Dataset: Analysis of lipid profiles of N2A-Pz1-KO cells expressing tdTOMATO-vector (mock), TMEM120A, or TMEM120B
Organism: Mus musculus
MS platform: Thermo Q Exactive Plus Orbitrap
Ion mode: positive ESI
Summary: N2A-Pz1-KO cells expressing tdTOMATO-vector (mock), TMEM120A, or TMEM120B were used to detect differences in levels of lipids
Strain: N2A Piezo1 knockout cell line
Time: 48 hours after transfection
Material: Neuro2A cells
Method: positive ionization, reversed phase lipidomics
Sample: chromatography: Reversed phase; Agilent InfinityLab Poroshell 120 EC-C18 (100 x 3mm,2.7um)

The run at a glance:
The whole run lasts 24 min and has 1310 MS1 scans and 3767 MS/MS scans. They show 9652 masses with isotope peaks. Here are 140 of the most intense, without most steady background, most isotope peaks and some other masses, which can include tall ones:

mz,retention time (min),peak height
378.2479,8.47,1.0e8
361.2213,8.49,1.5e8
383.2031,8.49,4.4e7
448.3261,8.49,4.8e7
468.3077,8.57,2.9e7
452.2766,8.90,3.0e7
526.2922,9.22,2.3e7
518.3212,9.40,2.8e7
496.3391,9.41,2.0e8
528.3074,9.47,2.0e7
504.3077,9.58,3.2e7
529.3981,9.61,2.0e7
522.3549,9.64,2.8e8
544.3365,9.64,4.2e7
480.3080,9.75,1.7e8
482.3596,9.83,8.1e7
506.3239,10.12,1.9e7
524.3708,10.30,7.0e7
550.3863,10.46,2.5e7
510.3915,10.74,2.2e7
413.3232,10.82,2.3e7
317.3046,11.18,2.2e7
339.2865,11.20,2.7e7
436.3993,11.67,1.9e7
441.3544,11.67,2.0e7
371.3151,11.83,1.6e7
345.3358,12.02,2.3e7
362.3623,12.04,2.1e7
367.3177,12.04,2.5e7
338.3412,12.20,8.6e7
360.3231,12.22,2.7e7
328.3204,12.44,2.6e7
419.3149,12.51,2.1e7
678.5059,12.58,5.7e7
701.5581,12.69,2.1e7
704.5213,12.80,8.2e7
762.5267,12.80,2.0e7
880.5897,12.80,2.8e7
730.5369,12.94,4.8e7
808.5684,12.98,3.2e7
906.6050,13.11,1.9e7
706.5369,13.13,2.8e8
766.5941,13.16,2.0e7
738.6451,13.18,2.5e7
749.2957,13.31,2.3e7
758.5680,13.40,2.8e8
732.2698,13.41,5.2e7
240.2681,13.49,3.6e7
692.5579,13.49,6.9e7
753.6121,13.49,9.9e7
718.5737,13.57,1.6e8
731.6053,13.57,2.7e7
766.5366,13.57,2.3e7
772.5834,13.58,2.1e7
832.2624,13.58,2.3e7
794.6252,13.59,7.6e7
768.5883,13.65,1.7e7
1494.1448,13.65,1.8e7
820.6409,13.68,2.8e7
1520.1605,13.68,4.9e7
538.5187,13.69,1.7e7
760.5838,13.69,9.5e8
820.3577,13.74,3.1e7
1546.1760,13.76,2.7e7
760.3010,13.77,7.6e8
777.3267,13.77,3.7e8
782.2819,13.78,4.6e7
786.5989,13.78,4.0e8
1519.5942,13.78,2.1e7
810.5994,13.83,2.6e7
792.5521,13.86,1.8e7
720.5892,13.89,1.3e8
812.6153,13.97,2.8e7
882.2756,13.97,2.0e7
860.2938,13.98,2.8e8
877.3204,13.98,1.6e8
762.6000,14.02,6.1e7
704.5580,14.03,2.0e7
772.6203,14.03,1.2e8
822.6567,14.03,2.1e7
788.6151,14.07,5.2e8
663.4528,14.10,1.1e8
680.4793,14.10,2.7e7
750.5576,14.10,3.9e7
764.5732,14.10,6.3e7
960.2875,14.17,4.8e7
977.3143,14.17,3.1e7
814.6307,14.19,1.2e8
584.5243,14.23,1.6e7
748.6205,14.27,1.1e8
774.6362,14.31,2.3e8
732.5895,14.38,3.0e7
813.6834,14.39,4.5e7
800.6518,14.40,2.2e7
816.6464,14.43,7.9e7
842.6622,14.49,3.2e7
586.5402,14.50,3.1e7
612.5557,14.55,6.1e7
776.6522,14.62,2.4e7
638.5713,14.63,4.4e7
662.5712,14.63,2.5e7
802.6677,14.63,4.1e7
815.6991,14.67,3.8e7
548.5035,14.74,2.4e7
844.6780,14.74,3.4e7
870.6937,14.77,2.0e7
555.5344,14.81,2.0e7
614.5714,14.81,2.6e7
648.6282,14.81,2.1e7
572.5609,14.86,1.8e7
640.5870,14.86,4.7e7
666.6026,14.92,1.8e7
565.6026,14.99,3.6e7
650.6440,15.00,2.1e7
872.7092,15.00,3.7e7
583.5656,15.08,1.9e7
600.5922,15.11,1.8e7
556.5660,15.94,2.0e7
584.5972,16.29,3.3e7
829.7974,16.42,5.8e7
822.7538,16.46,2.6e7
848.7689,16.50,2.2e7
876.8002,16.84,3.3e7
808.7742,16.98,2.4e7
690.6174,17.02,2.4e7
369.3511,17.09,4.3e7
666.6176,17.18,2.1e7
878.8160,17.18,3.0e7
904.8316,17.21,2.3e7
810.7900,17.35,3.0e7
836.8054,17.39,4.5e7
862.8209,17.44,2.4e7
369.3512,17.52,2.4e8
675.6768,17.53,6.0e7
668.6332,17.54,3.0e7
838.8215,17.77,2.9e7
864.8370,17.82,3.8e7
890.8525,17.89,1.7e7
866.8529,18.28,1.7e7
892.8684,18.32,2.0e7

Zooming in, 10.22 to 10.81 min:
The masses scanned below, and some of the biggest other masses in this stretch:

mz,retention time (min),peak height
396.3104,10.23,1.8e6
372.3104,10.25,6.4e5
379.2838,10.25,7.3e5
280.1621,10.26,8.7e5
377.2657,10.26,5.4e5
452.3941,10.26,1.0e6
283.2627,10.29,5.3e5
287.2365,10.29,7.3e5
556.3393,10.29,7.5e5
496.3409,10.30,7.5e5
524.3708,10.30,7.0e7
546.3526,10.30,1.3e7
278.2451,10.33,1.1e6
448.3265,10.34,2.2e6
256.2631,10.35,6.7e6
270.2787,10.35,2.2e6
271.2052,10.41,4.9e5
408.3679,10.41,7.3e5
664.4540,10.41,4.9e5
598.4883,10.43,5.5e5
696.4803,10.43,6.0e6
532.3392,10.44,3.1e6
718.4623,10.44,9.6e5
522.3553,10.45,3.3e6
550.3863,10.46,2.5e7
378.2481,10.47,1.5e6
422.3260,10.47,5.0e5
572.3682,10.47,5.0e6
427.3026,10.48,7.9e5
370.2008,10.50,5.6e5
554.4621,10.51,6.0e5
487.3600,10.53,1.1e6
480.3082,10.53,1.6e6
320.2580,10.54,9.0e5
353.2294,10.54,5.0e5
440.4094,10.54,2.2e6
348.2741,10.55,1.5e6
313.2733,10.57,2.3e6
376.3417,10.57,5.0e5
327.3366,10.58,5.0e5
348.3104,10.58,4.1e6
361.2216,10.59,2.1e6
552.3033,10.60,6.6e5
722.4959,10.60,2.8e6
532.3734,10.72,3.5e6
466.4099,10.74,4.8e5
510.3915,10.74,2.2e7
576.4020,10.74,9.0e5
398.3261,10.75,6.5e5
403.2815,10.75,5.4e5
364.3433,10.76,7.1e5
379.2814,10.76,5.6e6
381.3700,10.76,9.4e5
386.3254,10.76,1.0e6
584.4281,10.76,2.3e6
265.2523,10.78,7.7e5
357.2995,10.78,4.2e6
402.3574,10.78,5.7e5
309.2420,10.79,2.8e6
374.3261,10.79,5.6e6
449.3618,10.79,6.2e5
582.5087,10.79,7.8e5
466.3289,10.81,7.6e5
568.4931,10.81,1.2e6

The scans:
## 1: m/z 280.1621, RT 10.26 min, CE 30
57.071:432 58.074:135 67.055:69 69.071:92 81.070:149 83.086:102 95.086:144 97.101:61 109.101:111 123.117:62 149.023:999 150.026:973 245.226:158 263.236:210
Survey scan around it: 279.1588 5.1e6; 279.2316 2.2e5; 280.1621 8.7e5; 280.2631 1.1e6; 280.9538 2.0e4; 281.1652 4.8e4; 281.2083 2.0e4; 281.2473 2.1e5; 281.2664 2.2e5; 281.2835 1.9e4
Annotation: Tentatively Dibutyl phthalate, CCCCOC(=O)c1ccccc1C(=O)OCCCC or a related isomer (C16H22O4, [M+H]+). Likely class: Benzene and substituted derivatives. The selected precursor is its M+1 isotope peak. The spectrum may be mixed.

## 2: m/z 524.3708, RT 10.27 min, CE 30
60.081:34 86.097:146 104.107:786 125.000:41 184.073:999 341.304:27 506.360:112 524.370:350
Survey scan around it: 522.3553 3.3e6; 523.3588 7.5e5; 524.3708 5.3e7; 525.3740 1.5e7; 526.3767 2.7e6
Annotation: Fragments are those of a lysophosphatidylcholine. Mass fits LPC 18:0, C26H54NO7P, as [M+H]+. The spectrum gives chain length, not branching or attachment site.
Peak formulas, by exact mass: 524.370: C26H55NO7P+ (precursor) | 184.073: C5H15NO4P+ | 125.000: C2H6O4P+ | 104.107: C5H14NO+ | 86.097: C5H12N+

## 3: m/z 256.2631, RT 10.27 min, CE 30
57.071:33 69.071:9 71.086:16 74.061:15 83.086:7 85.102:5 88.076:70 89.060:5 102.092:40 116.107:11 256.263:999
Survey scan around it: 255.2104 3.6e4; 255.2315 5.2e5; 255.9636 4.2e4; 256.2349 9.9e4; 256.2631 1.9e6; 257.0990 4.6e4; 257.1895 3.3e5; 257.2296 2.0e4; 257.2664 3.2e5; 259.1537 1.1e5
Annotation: C16H33NO, seen as [M+H]+. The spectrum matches Palmitamide, CCCCCCCCCCCCCCCC(N)=O (MSI level 2). In shorthand, FA 16:0 amide. The spectrum does not place double bonds or branches.
Peak formulas, by exact mass: 256.263: C16H34NO+ (precursor) | 116.107: C6H14NO+ | 102.092: C5H12NO+ | 88.076: C4H10NO+ | 85.102: C6H13+ | 83.086: C6H11+ | 74.061: C3H8NO+ | 71.086: C5H11+ | 69.071: C5H9+ | 57.071: C4H9+

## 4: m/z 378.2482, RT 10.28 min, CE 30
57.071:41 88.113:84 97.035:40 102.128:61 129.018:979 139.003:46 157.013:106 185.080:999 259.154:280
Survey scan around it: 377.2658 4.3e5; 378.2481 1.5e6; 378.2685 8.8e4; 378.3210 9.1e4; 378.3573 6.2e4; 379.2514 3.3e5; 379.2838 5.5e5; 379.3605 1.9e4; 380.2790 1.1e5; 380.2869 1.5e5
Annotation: Composition C18H36NO7+; not identified further.
Peak formulas, by exact mass: 185.080: C9H13O4+ | 157.013: C6H5O5+ | 129.018: C5H5O4+ | 57.071: C4H9+

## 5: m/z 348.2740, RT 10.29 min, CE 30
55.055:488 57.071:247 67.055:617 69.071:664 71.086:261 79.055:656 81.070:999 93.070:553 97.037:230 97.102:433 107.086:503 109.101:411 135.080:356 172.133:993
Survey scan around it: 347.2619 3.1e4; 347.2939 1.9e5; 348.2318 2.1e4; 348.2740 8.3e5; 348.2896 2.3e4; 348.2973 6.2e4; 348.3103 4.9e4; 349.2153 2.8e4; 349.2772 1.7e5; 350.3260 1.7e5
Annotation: Composition C18H38NO5+; not identified further.
Peak formulas, by exact mass: 135.080: C9H11O+ | 109.101: C8H13+ | 107.086: C8H11+ | 97.102: C7H13+ | 93.070: C7H9+ | 81.070: C6H9+ | 79.055: C6H7+ | 71.086: C5H11+ | 69.071: C5H9+ | 67.055: C5H7+ | 57.071: C4H9+ | 55.055: C4H7+

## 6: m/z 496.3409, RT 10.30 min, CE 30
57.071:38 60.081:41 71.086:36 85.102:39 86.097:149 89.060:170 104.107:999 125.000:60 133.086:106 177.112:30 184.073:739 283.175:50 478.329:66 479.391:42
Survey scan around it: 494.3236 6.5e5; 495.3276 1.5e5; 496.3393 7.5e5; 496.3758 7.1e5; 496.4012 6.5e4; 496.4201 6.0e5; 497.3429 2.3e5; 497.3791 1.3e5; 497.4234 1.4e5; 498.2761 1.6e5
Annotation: LPC 16:0, C24H50NO7P, [M+H]+ (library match).
Peak formulas, by exact mass: 184.073: C5H15NO4P+ | 125.000: C2H6O4P+ | 104.107: C5H14NO+ | 86.097: C5H12N+ | 71.086: C5H11+ | 60.081: C3H10N+ | 57.071: C4H9+

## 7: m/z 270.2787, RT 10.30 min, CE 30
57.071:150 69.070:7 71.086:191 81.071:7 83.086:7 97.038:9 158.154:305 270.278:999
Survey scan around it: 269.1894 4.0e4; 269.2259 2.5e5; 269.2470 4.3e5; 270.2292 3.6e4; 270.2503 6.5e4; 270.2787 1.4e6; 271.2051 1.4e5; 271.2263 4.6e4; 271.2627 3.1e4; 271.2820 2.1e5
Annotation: Likely formula C17H35NO ([M+H]+, ion C17H36NO+).
Candidates for C17H35NO [M+H]+, with the chance of each: N,N-bis(2-ethylhexyl)formamide, CCCCC(CC)CN(C=O)CC(CC)CCCC 0.28 | N,N-dioctylformamide, CCCCCCCCN(C=O)CCCCCCCC 0.06 | N-octylnonanamide, CCCCCCCCNC(=O)CCCCCCCC 0.04 | not listed 0.62
Peak formulas, by exact mass: 270.278: C17H36NO+ (precursor) | 158.154: C9H20NO+ | 71.086: C5H11+ | 57.071: C4H9+

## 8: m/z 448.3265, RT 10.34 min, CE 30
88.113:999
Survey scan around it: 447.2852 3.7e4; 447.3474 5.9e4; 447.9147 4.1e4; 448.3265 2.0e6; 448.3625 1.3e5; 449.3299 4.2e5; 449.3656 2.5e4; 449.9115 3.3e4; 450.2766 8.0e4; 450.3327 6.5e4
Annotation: The ion is best explained as C23H46NO7+.

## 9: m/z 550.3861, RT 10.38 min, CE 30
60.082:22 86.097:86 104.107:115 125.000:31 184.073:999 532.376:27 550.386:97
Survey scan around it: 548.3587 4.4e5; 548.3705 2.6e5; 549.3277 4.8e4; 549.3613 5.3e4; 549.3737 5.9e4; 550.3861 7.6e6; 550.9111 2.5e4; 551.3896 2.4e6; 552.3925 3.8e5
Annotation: Level 3: LPC 20:1 | C28H56NO7P | [M+H]+. The chain is known only by its carbons and double bonds.
Peak formulas, by exact mass: 550.386: C28H57NO7P+ (precursor) | 184.073: C5H15NO4P+ | 104.107: C5H14NO+ | 86.097: C5H12N+

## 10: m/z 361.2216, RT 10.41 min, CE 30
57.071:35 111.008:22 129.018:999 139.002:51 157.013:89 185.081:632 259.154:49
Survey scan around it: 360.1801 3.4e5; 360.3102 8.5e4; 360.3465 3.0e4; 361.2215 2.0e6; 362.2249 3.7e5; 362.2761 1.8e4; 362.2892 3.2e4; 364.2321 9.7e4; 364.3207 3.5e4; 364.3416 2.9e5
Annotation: Neutral formula C18H32O7 ([M+H]+); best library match Tributyl citrate, SMILES CCCCOC(=O)CC(O)(CC(=O)OCCCC)C(=O)OCCCC. A positional isomer or stereoisomer could give the same spectrum.
Peak formulas, by exact mass: 185.081: C9H13O4+ | 157.013: C6H5O5+ | 129.018: C5H5O4+ | 111.008: C5H3O3+ | 57.071: C4H9+ from *CCCC

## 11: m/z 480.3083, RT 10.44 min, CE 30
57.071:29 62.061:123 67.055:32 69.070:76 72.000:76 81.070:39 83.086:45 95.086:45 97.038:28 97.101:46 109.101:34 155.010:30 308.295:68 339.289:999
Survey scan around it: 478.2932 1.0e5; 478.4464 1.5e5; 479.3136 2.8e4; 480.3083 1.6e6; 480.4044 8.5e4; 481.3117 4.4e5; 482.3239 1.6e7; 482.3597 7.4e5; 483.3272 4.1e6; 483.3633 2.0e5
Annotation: lysophosphatidylethanolamine; LPE 18:1; C23H46NO7P; [M+H]+. Double-bond position and branching are not determined.
Peak formulas, by exact mass: 308.295: C20H38NO+ | 97.101: C7H13+ | 95.086: C7H11+ | 83.086: C6H11+ | 69.070: C5H9+ | 62.061: C2H8NO+

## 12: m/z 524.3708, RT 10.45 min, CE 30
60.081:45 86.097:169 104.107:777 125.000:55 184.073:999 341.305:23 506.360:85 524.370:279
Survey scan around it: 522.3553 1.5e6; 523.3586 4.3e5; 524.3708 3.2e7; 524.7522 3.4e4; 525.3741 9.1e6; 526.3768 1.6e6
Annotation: Lipid: LPC 18:0 (C26H54NO7P, [M+H]+). Branching and the place of the chain on the backbone are not determined.
Peak formulas, by exact mass: 524.370: C26H55NO7P+ (precursor) | 184.073: C5H15NO4P+ | 125.000: C2H6O4P+ | 104.107: C5H14NO+ | 86.097: C5H12N+ | 60.081: C3H10N+

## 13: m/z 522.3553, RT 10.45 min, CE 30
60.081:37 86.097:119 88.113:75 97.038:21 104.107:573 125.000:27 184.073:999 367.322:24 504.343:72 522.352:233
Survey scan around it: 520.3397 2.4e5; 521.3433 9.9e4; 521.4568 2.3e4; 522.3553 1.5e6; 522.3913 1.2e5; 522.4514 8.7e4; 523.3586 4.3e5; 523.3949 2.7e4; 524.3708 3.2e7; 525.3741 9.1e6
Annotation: LPC 18:1, C26H52NO7P, [M+H]+; lysophosphatidylcholine by its class-specific fragments. Double-bond position and branching are not determined.
Peak formulas, by exact mass: 522.352: C26H53NO7P+ (precursor) | 184.073: C5H15NO4P+ | 104.107: C5H14NO+ | 88.113: C5H14N+ | 86.097: C5H12N+

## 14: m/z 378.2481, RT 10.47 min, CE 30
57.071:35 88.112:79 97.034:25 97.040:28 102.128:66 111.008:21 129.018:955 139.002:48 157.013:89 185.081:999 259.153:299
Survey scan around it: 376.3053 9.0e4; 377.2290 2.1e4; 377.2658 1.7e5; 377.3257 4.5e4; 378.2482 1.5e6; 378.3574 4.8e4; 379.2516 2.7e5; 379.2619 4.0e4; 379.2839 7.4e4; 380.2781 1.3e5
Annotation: Composition C18H36NO7+; not identified further.
Peak formulas, by exact mass: 185.081: C9H13O4+ | 157.013: C6H5O5+ | 129.018: C5H5O4+

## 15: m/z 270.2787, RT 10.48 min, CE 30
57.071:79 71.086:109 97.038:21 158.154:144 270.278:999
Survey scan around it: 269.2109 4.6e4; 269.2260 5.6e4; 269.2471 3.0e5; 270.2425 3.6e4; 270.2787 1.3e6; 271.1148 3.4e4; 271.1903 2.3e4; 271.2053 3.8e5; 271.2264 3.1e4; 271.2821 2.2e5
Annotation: Likely formula C17H35NO ([M+H]+, ion C17H36NO+).
Candidates for C17H35NO [M+H]+, with the chance of each: N,N-bis(2-ethylhexyl)formamide, CCCCC(CC)CN(C=O)CC(CC)CCCC 0.28 | N,N-dioctylformamide, CCCCCCCCN(C=O)CCCCCCCC 0.06 | N-octylnonanamide, CCCCCCCCNC(=O)CCCCCCCC 0.04 | not listed 0.62
Peak formulas, by exact mass: 270.278: C17H36NO+ (precursor) | 158.154: C9H20NO+ | 71.086: C5H11+ | 57.071: C4H9+

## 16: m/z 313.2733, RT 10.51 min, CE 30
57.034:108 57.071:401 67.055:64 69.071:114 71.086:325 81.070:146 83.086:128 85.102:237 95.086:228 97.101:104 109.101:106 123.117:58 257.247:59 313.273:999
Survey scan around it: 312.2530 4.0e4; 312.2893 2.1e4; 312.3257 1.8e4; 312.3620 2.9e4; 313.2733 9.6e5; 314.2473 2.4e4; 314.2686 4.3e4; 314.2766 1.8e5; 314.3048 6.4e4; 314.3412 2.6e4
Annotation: [M+H-H2O]+ of MG 16:0, C19H38O4.
Peak formulas, by exact mass: 313.273: C19H37O3+ (precursor) | 257.247: C16H33O2+ (C3H4O lost) | 123.117: C9H15+ | 109.101: C8H13+ | 97.101: C7H13+ | 95.086: C7H11+ | 85.102: C6H13+ | 83.086: C6H11+ | 81.070: C6H9+ | 71.086: C5H11+ | 69.071: C5H9+ | 67.055: C5H7+ | 57.071: C4H9+ | 57.034: C3H5O+

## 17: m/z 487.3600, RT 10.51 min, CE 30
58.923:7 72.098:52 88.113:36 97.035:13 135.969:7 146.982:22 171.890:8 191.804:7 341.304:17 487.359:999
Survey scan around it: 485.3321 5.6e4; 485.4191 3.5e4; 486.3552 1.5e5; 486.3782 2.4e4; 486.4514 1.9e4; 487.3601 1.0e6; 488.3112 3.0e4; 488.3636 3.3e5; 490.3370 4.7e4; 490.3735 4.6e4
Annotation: Mass differences fit C6H10O4 to 341.304. By mass alone: 88.113 C5H14N+.

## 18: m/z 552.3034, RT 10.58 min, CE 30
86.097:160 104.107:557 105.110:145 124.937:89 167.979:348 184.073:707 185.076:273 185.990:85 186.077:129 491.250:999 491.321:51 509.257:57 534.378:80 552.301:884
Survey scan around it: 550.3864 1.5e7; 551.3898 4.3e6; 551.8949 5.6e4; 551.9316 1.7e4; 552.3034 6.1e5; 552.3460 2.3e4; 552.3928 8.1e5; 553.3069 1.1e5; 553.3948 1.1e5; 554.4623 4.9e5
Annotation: By mass alone: 104.107 C5H14NO+, 86.097 C5H12N+. The spectrum may be mixed.

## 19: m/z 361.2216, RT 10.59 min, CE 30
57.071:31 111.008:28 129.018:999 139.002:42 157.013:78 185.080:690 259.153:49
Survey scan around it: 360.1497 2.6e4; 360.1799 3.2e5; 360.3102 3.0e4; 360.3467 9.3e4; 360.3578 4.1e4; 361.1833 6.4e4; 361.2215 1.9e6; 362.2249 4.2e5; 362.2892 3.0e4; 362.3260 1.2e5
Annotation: [M+H]+, C18H32O7, O=C(CC(O)(CC(=O)OCCCC)C(=O)OCCCC)OCCCC, Tributyl citrate [level 2] A positional isomer or stereoisomer could give the same spectrum.
Peak formulas, by exact mass: 185.080: C9H13O4+ | 157.013: C6H5O5+ | 129.018: C5H5O4+ | 111.008: C5H3O3+ | 57.071: C4H9+ from *CCCC

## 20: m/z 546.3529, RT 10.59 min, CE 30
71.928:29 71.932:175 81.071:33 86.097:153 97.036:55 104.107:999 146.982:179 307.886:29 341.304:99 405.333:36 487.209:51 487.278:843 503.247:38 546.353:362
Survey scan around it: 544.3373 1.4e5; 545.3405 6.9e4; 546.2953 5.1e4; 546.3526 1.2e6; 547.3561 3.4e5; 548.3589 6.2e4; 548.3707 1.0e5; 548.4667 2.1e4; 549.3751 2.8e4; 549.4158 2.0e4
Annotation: This mass peaks at the same time as that of scan 2, and together they fit one molecule, C26H54NO7P, as [M+H]+ there and [M+Na]+ here. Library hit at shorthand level: LPC 18:0 | C26H54NO7P | [M+Na]+. The spectrum gives chain length, not branching or attachment site.
Peak formulas, by exact mass: 546.353: C26H54NNaO7P+ (precursor) | 146.982: C2H5NaO4P+ | 104.107: C5H14NO+ | 86.097: C5H12N+ | 81.071: C6H9+

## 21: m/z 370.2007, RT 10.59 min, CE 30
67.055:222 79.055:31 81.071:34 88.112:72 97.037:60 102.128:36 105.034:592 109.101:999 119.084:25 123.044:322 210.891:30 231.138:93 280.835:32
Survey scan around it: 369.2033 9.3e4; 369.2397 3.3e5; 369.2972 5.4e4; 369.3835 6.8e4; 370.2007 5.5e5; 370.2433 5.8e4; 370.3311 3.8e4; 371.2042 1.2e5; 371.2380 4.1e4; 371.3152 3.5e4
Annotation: Composition C22H28NO4+; not identified further. Likely class: Benzene and substituted derivatives.
Peak formulas, by exact mass: 231.138: C15H19O2+ | 123.044: C7H7O2+ | 109.101: C8H13+ | 105.034: C7H5O+ | 67.055: C5H7+

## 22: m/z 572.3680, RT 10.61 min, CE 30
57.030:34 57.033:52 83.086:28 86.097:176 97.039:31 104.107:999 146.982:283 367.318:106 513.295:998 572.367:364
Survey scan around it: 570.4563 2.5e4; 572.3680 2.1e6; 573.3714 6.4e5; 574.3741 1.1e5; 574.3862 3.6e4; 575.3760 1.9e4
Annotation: This mass peaks at the same time as that of scan 9, and the two masses fit one molecule, C28H56NO7P, as [M+H]+ there and [M+Na]+ here. So this ion is probably C28H56NNaO7P+.
Peak formulas, by exact mass: 572.367: C28H56NNaO7P+ (precursor) | 367.318: C21H44NaO3+ | 146.982: C2H5NaO4P+ | 104.107: C5H14NO+ | 86.097: C5H12N+ | 57.033: C3H5O+

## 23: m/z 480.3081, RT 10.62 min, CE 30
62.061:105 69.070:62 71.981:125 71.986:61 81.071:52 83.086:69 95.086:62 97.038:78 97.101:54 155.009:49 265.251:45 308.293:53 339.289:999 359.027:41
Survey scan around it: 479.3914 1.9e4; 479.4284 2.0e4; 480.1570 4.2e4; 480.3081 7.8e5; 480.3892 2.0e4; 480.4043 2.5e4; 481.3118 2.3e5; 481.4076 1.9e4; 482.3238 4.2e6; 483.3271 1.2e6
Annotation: Level 3: LPE 18:1 | C23H46NO7P | [M+H]+. Double-bond position and branching are not determined.
Peak formulas, by exact mass: 97.101: C7H13+ | 95.086: C7H11+ | 83.086: C6H11+ | 81.071: C6H9+ | 69.070: C5H9+ | 62.061: C2H8NO+

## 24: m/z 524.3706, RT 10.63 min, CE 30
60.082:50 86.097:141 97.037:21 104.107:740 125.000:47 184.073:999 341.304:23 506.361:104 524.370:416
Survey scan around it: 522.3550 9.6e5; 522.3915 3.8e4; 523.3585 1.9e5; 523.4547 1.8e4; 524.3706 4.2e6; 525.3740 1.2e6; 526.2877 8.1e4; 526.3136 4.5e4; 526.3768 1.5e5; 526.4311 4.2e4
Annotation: Level 3: LPC 18:0 | C26H54NO7P | [M+H]+.
Peak formulas, by exact mass: 524.370: C26H55NO7P+ (precursor) | 506.361: C26H53NO6P+ (H2O lost) | 184.073: C5H15NO4P+ | 125.000: C2H6O4P+ | 104.107: C5H14NO+ | 86.097: C5H12N+ | 60.082: C3H10N+

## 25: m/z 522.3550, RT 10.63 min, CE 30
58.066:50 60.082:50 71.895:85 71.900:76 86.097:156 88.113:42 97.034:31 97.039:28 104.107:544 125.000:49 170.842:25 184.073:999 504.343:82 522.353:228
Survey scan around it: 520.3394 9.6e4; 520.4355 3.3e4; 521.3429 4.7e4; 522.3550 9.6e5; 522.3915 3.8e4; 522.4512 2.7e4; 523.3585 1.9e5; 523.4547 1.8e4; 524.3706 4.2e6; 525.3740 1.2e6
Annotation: Fragments are those of a lysophosphatidylcholine. Mass fits LPC 18:1, C26H52NO7P, as [M+H]+. The chain is known only by its carbons and double bonds.
Peak formulas, by exact mass: 522.353: C26H53NO7P+ (precursor) | 184.073: C5H15NO4P+ | 125.000: C2H6O4P+ | 104.107: C5H14NO+ | 88.113: C5H14N+ | 86.097: C5H12N+ | 60.082: C3H10N+ | 58.066: C3H8N+

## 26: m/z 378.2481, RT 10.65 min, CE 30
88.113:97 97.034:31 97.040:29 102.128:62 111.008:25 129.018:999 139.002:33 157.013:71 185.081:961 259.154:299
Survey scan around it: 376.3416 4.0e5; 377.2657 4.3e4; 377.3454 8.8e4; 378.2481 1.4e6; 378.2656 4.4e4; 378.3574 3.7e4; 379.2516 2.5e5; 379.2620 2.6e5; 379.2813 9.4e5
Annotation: Composition C18H36NO7+; not identified further. Likely class: Carboxylic acids and derivatives.
Peak formulas, by exact mass: 185.081: C9H13O4+ | 157.013: C6H5O5+ | 129.018: C5H5O4+

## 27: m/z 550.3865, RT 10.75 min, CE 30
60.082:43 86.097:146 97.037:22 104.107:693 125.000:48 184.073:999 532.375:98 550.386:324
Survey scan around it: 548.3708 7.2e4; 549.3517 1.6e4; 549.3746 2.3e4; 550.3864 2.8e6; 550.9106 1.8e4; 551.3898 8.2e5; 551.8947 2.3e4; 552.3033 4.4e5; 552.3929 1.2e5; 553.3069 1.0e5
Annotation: Fragments are those of a lysophosphatidylcholine. Mass fits LPC 20:1, C28H56NO7P, as [M+H]+.
Peak formulas, by exact mass: 550.386: C28H57NO7P+ (precursor) | 184.073: C5H15NO4P+ | 125.000: C2H6O4P+ | 104.107: C5H14NO+ | 86.097: C5H12N+ | 60.082: C3H10N+

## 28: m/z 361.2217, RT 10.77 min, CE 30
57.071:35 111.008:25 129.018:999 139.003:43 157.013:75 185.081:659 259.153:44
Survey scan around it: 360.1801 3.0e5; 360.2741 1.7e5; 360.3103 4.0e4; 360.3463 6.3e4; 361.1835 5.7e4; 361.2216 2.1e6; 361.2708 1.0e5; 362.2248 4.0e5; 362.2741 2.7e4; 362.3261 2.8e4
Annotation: C18H32O7, seen as [M+H]+. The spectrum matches Tributyl citrate, C(CC)COC(=O)CC(O)(CC(=O)OCCCC)C(=O)OCCCC (MSI level 2).
Peak formulas, by exact mass: 185.081: C9H13O4+ | 157.013: C6H5O5+ | 129.018: C5H5O4+ | 111.008: C5H3O3+ | 57.071: C4H9+ from *CCCC

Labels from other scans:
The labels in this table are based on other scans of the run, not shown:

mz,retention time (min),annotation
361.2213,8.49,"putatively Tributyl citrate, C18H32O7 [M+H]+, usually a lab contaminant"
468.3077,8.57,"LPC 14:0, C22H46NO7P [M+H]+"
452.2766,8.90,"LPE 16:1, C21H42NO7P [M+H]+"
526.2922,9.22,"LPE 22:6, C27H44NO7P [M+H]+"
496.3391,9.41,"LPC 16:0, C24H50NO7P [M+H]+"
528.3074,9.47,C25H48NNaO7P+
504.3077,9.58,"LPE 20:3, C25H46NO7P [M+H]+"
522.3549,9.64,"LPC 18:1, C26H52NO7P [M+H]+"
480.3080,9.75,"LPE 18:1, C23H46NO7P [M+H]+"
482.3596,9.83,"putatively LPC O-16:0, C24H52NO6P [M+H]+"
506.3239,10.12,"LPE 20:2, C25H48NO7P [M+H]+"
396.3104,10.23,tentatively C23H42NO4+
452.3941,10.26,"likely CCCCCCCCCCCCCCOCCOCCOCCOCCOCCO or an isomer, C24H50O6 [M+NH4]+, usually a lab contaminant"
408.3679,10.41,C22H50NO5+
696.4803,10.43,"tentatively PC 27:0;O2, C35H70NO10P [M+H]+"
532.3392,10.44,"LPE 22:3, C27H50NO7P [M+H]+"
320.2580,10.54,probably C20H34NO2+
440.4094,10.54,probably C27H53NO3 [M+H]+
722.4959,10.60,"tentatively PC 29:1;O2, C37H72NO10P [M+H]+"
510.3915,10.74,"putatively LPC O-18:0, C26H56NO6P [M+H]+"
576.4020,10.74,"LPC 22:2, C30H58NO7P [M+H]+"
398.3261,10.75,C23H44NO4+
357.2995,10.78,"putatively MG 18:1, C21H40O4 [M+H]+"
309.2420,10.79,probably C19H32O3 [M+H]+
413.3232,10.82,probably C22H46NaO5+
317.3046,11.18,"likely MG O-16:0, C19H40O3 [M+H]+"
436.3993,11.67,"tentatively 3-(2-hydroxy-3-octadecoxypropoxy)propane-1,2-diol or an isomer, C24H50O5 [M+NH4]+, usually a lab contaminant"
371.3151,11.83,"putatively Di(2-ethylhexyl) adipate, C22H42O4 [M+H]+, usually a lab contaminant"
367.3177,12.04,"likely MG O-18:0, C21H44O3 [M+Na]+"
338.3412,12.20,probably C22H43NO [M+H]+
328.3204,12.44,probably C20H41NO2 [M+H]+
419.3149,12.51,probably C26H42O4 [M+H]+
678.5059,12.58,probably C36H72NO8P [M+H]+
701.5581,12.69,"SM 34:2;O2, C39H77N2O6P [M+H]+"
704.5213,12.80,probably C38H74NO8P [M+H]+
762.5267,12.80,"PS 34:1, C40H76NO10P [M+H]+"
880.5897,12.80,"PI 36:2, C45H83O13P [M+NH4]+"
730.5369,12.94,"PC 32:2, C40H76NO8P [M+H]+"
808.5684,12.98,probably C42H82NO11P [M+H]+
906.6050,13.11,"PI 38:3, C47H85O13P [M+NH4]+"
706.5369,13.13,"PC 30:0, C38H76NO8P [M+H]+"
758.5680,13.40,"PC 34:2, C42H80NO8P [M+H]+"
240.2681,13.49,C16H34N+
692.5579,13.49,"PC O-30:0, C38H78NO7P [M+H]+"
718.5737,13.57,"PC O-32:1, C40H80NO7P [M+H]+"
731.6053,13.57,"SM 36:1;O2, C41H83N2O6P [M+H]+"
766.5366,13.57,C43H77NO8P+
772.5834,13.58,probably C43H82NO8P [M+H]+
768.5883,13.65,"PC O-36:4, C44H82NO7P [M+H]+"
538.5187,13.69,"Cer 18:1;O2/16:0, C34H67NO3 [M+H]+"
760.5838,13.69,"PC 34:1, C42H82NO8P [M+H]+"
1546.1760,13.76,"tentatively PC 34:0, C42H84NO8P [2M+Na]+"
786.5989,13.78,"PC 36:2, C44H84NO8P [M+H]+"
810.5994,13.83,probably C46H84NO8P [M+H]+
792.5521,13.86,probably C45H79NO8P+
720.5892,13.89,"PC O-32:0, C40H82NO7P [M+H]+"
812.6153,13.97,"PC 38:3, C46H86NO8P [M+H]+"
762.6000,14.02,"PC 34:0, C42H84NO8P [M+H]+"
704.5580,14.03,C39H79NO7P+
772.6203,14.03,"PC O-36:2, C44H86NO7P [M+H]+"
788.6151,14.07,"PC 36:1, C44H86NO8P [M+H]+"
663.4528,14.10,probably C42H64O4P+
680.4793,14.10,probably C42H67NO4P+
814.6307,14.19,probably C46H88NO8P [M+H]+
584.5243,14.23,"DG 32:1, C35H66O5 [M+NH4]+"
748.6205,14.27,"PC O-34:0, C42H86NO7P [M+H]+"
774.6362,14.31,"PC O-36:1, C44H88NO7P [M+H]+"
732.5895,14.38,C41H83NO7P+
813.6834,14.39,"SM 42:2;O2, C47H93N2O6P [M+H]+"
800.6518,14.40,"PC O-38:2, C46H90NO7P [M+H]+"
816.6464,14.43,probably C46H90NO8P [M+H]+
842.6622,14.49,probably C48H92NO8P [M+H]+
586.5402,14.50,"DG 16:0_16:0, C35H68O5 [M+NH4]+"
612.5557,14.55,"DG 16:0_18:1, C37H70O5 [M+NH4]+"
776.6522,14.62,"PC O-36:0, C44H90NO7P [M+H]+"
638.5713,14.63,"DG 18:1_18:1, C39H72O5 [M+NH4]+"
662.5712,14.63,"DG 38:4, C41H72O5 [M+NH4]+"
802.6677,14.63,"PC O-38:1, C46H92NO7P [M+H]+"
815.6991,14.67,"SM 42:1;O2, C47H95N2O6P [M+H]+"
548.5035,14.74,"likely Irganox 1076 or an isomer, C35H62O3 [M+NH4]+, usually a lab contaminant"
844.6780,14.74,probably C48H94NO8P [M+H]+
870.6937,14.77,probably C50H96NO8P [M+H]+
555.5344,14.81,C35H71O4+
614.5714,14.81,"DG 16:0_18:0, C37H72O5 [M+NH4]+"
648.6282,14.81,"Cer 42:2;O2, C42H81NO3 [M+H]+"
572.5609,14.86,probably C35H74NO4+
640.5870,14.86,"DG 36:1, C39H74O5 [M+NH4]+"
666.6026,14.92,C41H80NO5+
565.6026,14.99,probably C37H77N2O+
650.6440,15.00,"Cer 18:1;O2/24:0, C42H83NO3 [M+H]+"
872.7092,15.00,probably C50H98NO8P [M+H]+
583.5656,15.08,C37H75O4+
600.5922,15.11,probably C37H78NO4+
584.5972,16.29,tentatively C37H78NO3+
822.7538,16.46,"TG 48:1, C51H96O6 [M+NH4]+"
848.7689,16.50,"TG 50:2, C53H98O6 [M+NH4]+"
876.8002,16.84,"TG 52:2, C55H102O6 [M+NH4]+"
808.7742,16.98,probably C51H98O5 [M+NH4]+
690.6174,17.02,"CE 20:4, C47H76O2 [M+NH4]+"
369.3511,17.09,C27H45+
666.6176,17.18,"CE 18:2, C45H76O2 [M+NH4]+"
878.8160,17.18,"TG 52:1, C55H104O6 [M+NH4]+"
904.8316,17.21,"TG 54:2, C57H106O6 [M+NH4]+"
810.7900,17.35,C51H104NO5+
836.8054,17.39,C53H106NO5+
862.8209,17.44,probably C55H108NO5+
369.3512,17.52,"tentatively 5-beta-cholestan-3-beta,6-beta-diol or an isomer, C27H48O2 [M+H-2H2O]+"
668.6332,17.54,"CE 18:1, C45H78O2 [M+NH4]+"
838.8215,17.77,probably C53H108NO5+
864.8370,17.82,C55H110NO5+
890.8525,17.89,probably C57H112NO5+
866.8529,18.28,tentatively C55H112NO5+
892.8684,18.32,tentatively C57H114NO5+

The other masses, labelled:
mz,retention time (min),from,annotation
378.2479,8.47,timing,"probably [M+NH4]+ of the molecule that gives 361.2213 (putatively Tributyl citrate), usually a lab contaminant"
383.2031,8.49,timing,"probably [M+Na]+ of the molecule that gives 361.2213 (putatively Tributyl citrate), usually a lab contaminant"
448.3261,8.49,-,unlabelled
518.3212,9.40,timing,probably [M+Na]+ of the molecule that gives 496.3391 (LPC 16:0)
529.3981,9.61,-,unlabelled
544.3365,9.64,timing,probably [M+Na]+ of the molecule that gives 522.3549 (LPC 18:1)
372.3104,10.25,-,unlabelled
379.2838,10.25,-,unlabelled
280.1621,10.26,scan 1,perhaps an isotope peak of C16H23O4+
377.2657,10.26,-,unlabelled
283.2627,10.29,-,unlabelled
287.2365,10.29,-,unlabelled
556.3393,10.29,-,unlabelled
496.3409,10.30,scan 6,"putatively LPC 16:0, C24H50NO7P [M+H]+"
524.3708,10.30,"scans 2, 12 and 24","LPC 18:0, C26H54NO7P [M+H]+"
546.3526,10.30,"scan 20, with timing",probably [M+Na]+ of the molecule that gives 524.3708 (LPC 18:0)
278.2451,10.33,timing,"probably [M+Na]+ of the molecule that gives 256.2631 (putatively Palmitamide or an isomer), usually a lab contaminant"
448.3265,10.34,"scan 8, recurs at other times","C23H46NO7+ (perhaps background, or a peak's tail)"
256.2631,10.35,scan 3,"putatively Palmitamide or an isomer, C16H33NO [M+H]+, usually a lab contaminant"
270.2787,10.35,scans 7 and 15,probably C17H35NO [M+H]+
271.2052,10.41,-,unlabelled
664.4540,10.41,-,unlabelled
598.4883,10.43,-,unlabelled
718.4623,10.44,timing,probably [M+Na]+ of the molecule that gives 696.4803 (tentatively PC 27:0;O2)
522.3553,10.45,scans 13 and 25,"LPC 18:1, C26H52NO7P [M+H]+"
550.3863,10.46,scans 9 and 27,"LPC 20:1, C28H56NO7P [M+H]+"
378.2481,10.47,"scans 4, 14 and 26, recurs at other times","C18H36NO7+ (perhaps background, or a peak's tail)"
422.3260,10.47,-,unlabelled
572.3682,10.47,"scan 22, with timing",probably [M+Na]+ of the molecule that gives 550.3863 (LPC 20:1)
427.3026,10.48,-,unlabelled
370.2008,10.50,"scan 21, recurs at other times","C22H28NO4+ (perhaps background, or a peak's tail)"
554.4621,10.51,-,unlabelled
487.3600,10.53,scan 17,unlabelled
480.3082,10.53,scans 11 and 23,"LPE 18:1, C23H46NO7P [M+H]+"
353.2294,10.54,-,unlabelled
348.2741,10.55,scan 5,C18H38NO5+
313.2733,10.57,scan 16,"MG 16:0, C19H38O4 [M+H-H2O]+"
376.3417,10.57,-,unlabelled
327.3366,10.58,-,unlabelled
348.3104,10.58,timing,probably [M+NH4]+ of the molecule that gives 313.2733 (MG 16:0)
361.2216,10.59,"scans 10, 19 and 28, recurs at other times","putatively Tributyl citrate, C18H32O7 [M+H]+, usually a lab contaminant (perhaps background, or a peak's tail)"
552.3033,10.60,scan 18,unlabelled
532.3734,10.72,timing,probably [M+Na]+ of the molecule that gives 510.3915 (putatively LPC O-18:0)
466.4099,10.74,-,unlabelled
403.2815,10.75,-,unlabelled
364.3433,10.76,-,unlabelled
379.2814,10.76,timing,probably [M+Na]+ of the molecule that gives 357.2995 (putatively MG 18:1)
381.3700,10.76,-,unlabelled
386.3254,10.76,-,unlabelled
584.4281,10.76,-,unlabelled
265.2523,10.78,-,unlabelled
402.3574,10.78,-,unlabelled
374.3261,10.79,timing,probably [M+NH4]+ of the molecule that gives 357.2995 (putatively MG 18:1)
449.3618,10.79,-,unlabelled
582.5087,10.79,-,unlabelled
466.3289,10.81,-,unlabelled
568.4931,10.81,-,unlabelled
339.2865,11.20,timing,probably [M+Na]+ of the molecule that gives 317.3046 (likely MG O-16:0)
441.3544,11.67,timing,"probably [M+Na]+ of the molecule that gives 436.3993 (C24H50O5), usually a lab contaminant"
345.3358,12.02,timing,probably [M+H]+ of the molecule that gives 367.3177 (likely MG O-18:0)
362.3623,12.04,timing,probably [M+NH4]+ of the molecule that gives 367.3177 (likely MG O-18:0)
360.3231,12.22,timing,probably [M+Na]+ of the molecule that gives 338.3412 (C22H43NO)
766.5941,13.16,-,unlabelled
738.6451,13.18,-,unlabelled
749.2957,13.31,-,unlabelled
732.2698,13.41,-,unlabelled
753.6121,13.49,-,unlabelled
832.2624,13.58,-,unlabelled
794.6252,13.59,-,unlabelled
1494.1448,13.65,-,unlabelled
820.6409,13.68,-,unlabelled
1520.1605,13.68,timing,probably [2M+H]+ of the molecule that gives 760.5838 (PC 34:1)
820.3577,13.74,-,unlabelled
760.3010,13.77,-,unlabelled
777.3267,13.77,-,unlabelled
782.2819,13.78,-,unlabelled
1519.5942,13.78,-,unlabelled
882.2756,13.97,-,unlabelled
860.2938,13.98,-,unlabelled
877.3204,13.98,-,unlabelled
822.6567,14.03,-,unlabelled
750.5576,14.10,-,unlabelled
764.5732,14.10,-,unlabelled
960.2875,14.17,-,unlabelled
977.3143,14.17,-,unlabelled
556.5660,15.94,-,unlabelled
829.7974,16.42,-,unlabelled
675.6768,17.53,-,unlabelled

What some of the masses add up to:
- At 8.49 min, 3 masses probably come from one molecule, putatively Tributyl citrate (C18H32O7), usually a lab contaminant: 361.2213 [M+H]+, 383.2031 [M+Na]+ and 378.2479 [M+NH4]+.
- At 9.41 min, 2 masses probably come from one molecule, LPC 16:0 (C24H50NO7P): 496.3391 [M+H]+ and 518.3212 [M+Na]+.
- At 9.64 min, 2 masses probably come from one molecule, LPC 18:1 (C26H52NO7P): 522.3549 [M+H]+ and 544.3365 [M+Na]+.
- At 10.30 min, 2 masses probably come from one molecule, LPC 18:0 (C26H54NO7P): 524.3708 [M+H]+ and 546.3526 [M+Na]+.
- At 10.35 min, 2 masses probably come from one molecule, putatively Palmitamide or an isomer (C16H33NO), usually a lab contaminant: 256.2631 [M+H]+ and 278.2451 [M+Na]+.
- At 10.43 min, 2 masses probably come from one molecule, tentatively PC 27:0;O2 (C35H70NO10P): 696.4803 [M+H]+ and 718.4623 [M+Na]+.
- At 10.46 min, 2 masses probably come from one molecule, LPC 20:1 (C28H56NO7P): 550.3863 [M+H]+ and 572.3682 [M+Na]+.
- At 10.57 min, 2 masses probably come from one molecule, MG 16:0 (C19H38O4): 313.2733 [M+H-H2O]+ and 348.3104 [M+NH4]+.
- At 10.74 min, 2 masses probably come from one molecule, putatively LPC O-18:0 (C26H56NO6P): 510.3915 [M+H]+ and 532.3734 [M+Na]+.
- At 10.78 min, 3 masses probably come from one molecule, putatively MG 18:1 (C21H40O4): 357.2995 [M+H]+, 379.2814 [M+Na]+ and 374.3261 [M+NH4]+.
- At 11.18 min, 2 masses probably come from one molecule, likely MG O-16:0 (C19H40O3): 317.3046 [M+H]+ and 339.2865 [M+Na]+.
- At 11.67 min, 2 masses probably come from one molecule, tentatively 3-(2-hydroxy-3-octadecoxypropoxy)propane-1,2-diol or an isomer (C24H50O5), usually a lab contaminant: 436.3993 [M+NH4]+ and 441.3544 [M+Na]+.
- At 12.04 min, 3 masses probably come from one molecule, likely MG O-18:0 (C21H44O3): 367.3177 [M+Na]+, 345.3358 [M+H]+ and 362.3623 [M+NH4]+.
- At 12.20 min, 2 masses probably come from one molecule, C22H43NO: 338.3412 [M+H]+ and 360.3231 [M+Na]+.
- At 13.69 min, 2 masses probably come from one molecule, PC 34:1 (C42H82NO8P): 760.5838 [M+H]+ and 1520.1605 [2M+H]+.